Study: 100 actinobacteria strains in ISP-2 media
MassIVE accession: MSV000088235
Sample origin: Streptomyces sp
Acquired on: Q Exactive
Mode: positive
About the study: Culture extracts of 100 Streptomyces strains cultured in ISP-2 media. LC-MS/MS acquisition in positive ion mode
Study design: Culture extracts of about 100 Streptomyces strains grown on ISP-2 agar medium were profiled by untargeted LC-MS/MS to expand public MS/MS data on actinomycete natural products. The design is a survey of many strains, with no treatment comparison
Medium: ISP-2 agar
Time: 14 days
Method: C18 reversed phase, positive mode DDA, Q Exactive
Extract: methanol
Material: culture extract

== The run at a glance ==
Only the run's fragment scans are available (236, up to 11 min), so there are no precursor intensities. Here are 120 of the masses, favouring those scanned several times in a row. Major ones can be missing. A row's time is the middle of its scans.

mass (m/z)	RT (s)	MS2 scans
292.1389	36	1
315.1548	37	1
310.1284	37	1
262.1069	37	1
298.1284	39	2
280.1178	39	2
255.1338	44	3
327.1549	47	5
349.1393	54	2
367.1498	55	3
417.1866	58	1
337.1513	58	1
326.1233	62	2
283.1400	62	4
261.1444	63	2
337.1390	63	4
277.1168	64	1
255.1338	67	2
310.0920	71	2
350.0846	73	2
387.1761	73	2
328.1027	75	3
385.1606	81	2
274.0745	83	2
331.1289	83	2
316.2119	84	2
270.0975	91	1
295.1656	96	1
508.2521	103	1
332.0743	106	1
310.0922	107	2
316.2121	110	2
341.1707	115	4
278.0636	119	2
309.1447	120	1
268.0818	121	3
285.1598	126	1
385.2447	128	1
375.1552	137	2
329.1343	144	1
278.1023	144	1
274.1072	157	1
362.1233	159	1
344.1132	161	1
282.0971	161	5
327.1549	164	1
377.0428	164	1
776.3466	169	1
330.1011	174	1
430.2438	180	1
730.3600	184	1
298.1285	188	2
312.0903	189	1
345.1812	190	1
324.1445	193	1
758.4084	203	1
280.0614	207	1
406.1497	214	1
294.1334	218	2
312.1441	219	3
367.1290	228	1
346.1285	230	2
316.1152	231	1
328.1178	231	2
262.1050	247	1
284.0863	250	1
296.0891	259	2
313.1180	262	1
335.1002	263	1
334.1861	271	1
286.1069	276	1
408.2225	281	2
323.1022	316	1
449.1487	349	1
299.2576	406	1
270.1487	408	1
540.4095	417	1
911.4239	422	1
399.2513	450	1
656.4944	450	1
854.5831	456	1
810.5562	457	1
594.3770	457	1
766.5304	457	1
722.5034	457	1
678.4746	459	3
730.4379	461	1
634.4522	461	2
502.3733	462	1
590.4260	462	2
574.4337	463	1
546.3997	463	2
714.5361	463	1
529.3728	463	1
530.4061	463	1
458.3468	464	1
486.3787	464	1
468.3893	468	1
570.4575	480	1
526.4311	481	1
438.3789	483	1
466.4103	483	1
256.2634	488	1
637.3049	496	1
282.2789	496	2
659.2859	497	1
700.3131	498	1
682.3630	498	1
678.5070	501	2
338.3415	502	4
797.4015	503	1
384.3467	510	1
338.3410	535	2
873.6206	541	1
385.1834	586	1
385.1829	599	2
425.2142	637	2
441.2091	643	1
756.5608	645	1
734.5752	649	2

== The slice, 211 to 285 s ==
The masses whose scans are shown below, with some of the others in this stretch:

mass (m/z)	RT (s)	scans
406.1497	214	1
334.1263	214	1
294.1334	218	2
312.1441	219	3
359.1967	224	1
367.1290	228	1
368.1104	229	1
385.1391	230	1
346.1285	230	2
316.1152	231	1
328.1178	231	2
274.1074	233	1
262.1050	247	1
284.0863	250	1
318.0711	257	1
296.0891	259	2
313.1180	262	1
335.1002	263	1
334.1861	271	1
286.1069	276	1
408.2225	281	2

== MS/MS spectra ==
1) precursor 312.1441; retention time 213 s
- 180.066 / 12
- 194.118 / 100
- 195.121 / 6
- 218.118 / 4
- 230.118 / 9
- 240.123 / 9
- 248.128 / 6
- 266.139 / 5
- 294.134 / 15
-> C15H22NO6+; most likely C15H21NO6 as [M+H]+. No structure assigned. (p = 0.97). Class: Carboxylic acids and derivatives.
Peak assignments:
m/z 180.066 C9H10NO3+
m/z 194.118 C11H16NO2+
m/z 218.118 C13H16NO2+
m/z 230.118 C14H16NO2+
m/z 240.123 C12H18NO4+
m/z 248.128 C14H18NO3+
m/z 266.139 C14H20NO4+
m/z 294.134 C15H20NO5+

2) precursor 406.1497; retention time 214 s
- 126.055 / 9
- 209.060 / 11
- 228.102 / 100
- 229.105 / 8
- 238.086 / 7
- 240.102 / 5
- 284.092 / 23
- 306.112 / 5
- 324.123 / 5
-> C20H24NO8+; most likely C20H23NO8 as [M+H]+. No structure assigned. (p = 0.94).
Peak assignments:
m/z 126.055 C6H8NO2+
m/z 209.060 C14H9O2+
m/z 228.102 C14H14NO2+
m/z 238.086 C15H12NO2+
m/z 240.102 C15H14NO2+
m/z 284.092 C16H14NO4+
m/z 306.112 C19H16NO3+
m/z 324.123 C19H18NO4+

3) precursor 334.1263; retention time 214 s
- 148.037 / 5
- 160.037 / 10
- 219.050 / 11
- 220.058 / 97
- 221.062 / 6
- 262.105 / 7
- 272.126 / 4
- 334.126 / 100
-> Elutes with scan 1, and the two masses fit one molecule, C15H21NO6, as [M+H]+ there and [M+Na]+ here. That would make the ion C15H21NNaO6+.
Peak assignments:
m/z 148.037 C6H7NNaO2+
m/z 160.037 C7H7NNaO2+
m/z 219.050 C9H10NNaO4+•
m/z 220.058 C9H11NNaO4+
m/z 262.105 C12H17NNaO4+
m/z 272.126 C14H19NNaO3+
m/z 334.126 precursor

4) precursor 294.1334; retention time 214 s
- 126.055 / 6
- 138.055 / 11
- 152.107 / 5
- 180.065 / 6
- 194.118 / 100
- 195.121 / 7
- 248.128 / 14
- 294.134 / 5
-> Appears at about the same time as scan 1, and together they fit one molecule, C15H21NO6, as [M+H]+ there and [M+H-H2O]+ here. The ion is then C15H20NO5+.
Peak assignments:
m/z 126.055 C6H8NO2+
m/z 138.055 C7H8NO2+
m/z 152.107 C9H14NO+
m/z 180.065 C9H10NO3+
m/z 194.118 C11H16NO2+
m/z 248.128 C14H18NO3+
m/z 294.134 precursor

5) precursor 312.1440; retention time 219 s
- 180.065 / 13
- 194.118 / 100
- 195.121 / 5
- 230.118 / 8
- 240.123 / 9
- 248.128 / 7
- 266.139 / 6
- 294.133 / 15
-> C15H22NO6+; most likely C15H21NO6 as [M+H]+. No structure assigned. (p = 0.97). Class: Carboxylic acids and derivatives.
Peak assignments:
m/z 180.065 C9H10NO3+
m/z 194.118 C11H16NO2+
m/z 230.118 C14H16NO2+
m/z 240.123 C12H18NO4+
m/z 248.128 C14H18NO3+
m/z 266.139 C14H20NO4+
m/z 294.133 C15H20NO5+

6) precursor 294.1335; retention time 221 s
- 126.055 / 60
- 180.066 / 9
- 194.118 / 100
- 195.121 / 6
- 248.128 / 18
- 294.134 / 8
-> Elutes with scan 1, and together they fit one molecule, C15H21NO6, as [M+H]+ there and [M+H-H2O]+ here. That would make the ion C15H20NO5+.
Peak assignments:
m/z 126.055 C6H8NO2+
m/z 180.066 C9H10NO3+
m/z 194.118 C11H16NO2+
m/z 248.128 C14H18NO3+
m/z 294.134 precursor

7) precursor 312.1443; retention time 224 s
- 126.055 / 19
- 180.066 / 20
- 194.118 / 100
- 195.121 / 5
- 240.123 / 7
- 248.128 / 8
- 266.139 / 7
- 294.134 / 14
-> C15H22NO6+; most likely C15H21NO6 as [M+H]+. No structure assigned. (p = 0.97). Class: Carboxylic acids and derivatives.
Peak assignments:
m/z 126.055 C6H8NO2+
m/z 180.066 C9H10NO3+
m/z 194.118 C11H16NO2+
m/z 240.123 C12H18NO4+
m/z 248.128 C14H18NO3+
m/z 266.139 C14H20NO4+
m/z 294.134 C15H20NO5+

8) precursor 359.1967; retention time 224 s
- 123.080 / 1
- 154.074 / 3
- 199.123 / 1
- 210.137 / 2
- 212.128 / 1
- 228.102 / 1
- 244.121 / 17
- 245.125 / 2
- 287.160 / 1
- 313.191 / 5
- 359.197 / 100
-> C20H27N2O4+; most likely C20H26N2O4 as [M+H]+. No structure assigned. (p = 0.92). Class: Carboxylic acids and derivatives.
Peak assignments:
m/z 123.080 C8H11O+
m/z 154.074 C7H10N2O2+•
m/z 199.123 C13H15N2+
m/z 210.137 C11H18N2O2+•
m/z 212.128 C11H18NO3+
m/z 228.102 C14H14NO2+
m/z 244.121 C14H16N2O2+•
m/z 313.191 C19H25N2O2+
m/z 359.197 precursor

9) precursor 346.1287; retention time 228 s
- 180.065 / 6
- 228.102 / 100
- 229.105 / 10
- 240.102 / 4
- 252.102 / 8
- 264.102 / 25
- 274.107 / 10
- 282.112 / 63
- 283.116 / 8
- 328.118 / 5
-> C18H20NO6+; most likely C18H19NO6 as [M+H]+. No structure assigned. (p = 0.99).
Peak assignments:
m/z 180.065 C9H10NO3+
m/z 228.102 C14H14NO2+
m/z 240.102 C15H14NO2+
m/z 252.102 C16H14NO2+
m/z 264.102 C17H14NO2+
m/z 274.107 C15H16NO4+
m/z 282.112 C17H16NO3+
m/z 328.118 C18H18NO5+

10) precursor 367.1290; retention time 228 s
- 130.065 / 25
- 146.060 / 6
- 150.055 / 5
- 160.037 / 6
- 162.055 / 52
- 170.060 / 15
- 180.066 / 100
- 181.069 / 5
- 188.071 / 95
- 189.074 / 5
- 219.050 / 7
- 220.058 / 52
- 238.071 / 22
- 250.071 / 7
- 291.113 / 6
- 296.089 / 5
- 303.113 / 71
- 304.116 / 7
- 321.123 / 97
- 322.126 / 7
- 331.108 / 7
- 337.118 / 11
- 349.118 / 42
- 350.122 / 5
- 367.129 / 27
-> C20H19N2O5+; most likely C20H18N2O5 as [M+H]+. No structure assigned. (p = 0.91).
Peak assignments:
m/z 130.065 C9H8N+
m/z 146.060 C9H8NO+
m/z 150.055 C8H8NO2+
m/z 162.055 C9H8NO2+
m/z 170.060 C11H8NO+
m/z 180.066 C9H10NO3+
m/z 188.071 C11H10NO2+
m/z 238.071 C11H12NO5+
m/z 250.071 C12H12NO5+
m/z 291.113 C18H15N2O2+
m/z 303.113 C19H15N2O2+
m/z 321.123 C19H17N2O3+
m/z 331.108 C20H15N2O3+
m/z 337.118 C19H17N2O4+
m/z 349.118 C20H17N2O4+
m/z 367.129 precursor

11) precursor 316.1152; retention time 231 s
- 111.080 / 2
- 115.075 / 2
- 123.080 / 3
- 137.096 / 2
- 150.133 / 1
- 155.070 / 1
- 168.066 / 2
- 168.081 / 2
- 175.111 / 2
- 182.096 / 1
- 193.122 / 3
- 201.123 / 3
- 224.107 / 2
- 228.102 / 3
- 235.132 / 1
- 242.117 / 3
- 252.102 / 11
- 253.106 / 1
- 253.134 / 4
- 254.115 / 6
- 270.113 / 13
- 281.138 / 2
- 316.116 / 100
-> Fragments with one fitting formula: 168.066 C8H10NO3+, 137.096 C9H13O+, 123.080 C8H11O+.

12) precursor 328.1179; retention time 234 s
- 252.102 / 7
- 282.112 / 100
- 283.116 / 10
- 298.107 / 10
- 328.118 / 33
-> Comes out with scan 9, and the two masses fit one molecule, C18H19NO6, as [M+H]+ there and [M+H-H2O]+ here. So this ion is probably C18H18NO5+.
Peak assignments:
m/z 252.102 C16H14NO2+
m/z 282.112 C17H16NO3+
m/z 298.107 C17H16NO4+
m/z 328.118 precursor

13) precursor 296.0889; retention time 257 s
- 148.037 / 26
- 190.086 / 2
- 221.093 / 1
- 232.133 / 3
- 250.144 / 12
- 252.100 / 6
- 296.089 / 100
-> C15H15NNaO4+; most likely C15H15NO4 as [M+Na]+. No structure assigned. (p = 0.87).
Peak assignments:
m/z 148.037 C6H7NNaO2+
m/z 190.086 C11H12NO2+
m/z 221.093 C14H14NaO+
m/z 252.100 C14H15NNaO2+
m/z 296.089 precursor

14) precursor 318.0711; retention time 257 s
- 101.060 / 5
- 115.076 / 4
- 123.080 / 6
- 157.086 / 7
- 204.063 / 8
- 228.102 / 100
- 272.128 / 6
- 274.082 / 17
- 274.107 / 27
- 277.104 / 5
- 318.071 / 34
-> Comes out with scan 13, and together they fit one molecule, C15H15NO4, as [M+Na]+ there and [M+2Na-H]+ here. From this scan alone: Losses from the precursor: CO2 to 274.082.

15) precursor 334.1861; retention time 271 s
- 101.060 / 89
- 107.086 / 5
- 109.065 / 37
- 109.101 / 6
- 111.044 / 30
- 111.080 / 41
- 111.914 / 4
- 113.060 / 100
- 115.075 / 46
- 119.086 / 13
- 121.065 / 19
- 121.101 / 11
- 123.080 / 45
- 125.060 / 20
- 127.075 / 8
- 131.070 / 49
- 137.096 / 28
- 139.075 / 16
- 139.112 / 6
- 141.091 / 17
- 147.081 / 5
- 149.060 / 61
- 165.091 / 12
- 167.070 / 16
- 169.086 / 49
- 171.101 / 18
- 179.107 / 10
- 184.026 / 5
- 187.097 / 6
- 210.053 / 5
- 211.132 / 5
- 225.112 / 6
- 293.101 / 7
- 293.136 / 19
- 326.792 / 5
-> C15H28NO7+; most likely C15H24O7 as [M+NH4]+. No structure assigned. (p = 0.87).
Peak assignments:
m/z 101.060 C5H9O2+
m/z 107.086 C8H11+
m/z 109.065 C7H9O+
m/z 109.101 C8H13+
m/z 111.044 C6H7O2+
m/z 111.080 C7H11O+
m/z 113.060 C6H9O2+
m/z 115.075 C6H11O2+
m/z 119.086 C9H11+
m/z 121.065 C8H9O+
m/z 121.101 C9H13+
m/z 123.080 C8H11O+
m/z 125.060 C7H9O2+
m/z 127.075 C7H11O2+
m/z 131.070 C6H11O3+
m/z 137.096 C9H13O+
m/z 139.075 C8H11O2+
m/z 139.112 C9H15O+
m/z 141.091 C8H13O2+
m/z 147.081 C10H11O+
m/z 149.060 C9H9O2+
m/z 165.091 C10H13O2+
m/z 167.070 C9H11O3+
m/z 169.086 C9H13O3+
m/z 171.101 C9H15O3+
m/z 179.107 C11H15O2+
m/z 187.097 C9H15O4+
m/z 211.132 C12H19O3+
m/z 225.112 C12H17O4+

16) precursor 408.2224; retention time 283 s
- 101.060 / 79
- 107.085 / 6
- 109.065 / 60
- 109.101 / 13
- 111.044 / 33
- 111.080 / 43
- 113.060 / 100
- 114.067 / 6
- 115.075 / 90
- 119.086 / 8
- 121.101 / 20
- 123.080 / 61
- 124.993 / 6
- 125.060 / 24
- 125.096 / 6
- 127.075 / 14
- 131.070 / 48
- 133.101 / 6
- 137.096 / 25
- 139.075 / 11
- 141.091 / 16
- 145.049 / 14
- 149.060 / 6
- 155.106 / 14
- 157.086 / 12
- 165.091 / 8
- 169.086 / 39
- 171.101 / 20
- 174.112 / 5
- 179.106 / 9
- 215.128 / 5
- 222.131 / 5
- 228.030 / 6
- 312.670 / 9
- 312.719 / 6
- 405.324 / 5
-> C18H34NO9+; most likely C18H30O9 as [M+NH4]+. No structure assigned. (p = 0.76).
Peak assignments:
m/z 101.060 C5H9O2+
m/z 107.085 C8H11+
m/z 109.065 C7H9O+
m/z 109.101 C8H13+
m/z 111.044 C6H7O2+
m/z 111.080 C7H11O+
m/z 113.060 C6H9O2+
m/z 115.075 C6H11O2+
m/z 119.086 C9H11+
m/z 121.101 C9H13+
m/z 123.080 C8H11O+
m/z 125.060 C7H9O2+
m/z 125.096 C8H13O+
m/z 127.075 C7H11O2+
m/z 131.070 C6H11O3+
m/z 133.101 C10H13+
m/z 137.096 C9H13O+
m/z 139.075 C8H11O2+
m/z 141.091 C8H13O2+
m/z 145.049 C6H9O4+
m/z 149.060 C9H9O2+
m/z 155.106 C9H15O2+
m/z 157.086 C8H13O3+
m/z 165.091 C10H13O2+
m/z 169.086 C9H13O3+
m/z 171.101 C9H15O3+
m/z 174.112 C8H16NO3+
m/z 179.106 C11H15O2+
m/z 215.128 C11H19O4+

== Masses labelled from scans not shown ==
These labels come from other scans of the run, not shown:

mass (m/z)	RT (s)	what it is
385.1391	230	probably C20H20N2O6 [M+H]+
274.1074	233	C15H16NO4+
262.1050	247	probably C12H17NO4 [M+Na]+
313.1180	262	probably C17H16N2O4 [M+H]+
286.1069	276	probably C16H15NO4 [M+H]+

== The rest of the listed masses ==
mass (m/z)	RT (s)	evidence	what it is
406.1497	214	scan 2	probably C20H23NO8 [M+H]+
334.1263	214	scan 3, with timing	probably [M+Na]+ of the molecule that gives 312.1441 (C15H21NO6)
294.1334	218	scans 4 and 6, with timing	probably [M+H-H2O]+ of the molecule that gives 312.1441 (C15H21NO6)
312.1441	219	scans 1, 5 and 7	probably C15H21NO6 [M+H]+
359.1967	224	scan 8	probably C20H26N2O4 [M+H]+
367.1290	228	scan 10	probably C20H18N2O5 [M+H]+
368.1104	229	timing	probably [M+Na]+ of the molecule that gives 346.1285 (C18H19NO6)
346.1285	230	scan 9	probably C18H19NO6 [M+H]+
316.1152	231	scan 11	unassigned
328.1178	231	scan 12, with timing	probably [M+H-H2O]+ of the molecule that gives 346.1285 (C18H19NO6)
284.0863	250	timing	probably [M+2Na-H]+ of the molecule that gives 262.1050 (C12H17NO4)
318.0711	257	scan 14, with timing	probably [M+2Na-H]+ of the molecule that gives 296.0891 (C15H15NO4)
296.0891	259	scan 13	probably C15H15NO4 [M+Na]+
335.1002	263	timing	probably [M+Na]+ of the molecule that gives 313.1180 (C17H16N2O4)
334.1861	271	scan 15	probably C15H24O7 [M+NH4]+
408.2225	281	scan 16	probably C18H30O9 [M+NH4]+

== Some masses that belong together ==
- At 219 s, 3 masses probably come from one molecule, C15H21NO6: 312.1441 [M+H]+, 334.1263 [M+Na]+ and 294.1334 [M+H-H2O]+.
- At 230 s, 3 masses probably come from one molecule, C18H19NO6: 346.1285 [M+H]+, 368.1104 [M+Na]+ and 328.1178 [M+H-H2O]+.
- At 247 s, 2 masses probably come from one molecule, C12H17NO4: 262.1050 [M+Na]+ and 284.0863 [M+2Na-H]+.
- At 259 s, 2 masses probably come from one molecule, C15H15NO4: 296.0891 [M+Na]+ and 318.0711 [M+2Na-H]+.
- At 262 s, 2 masses probably come from one molecule, C17H16N2O4: 313.1180 [M+H]+ and 335.1002 [M+Na]+.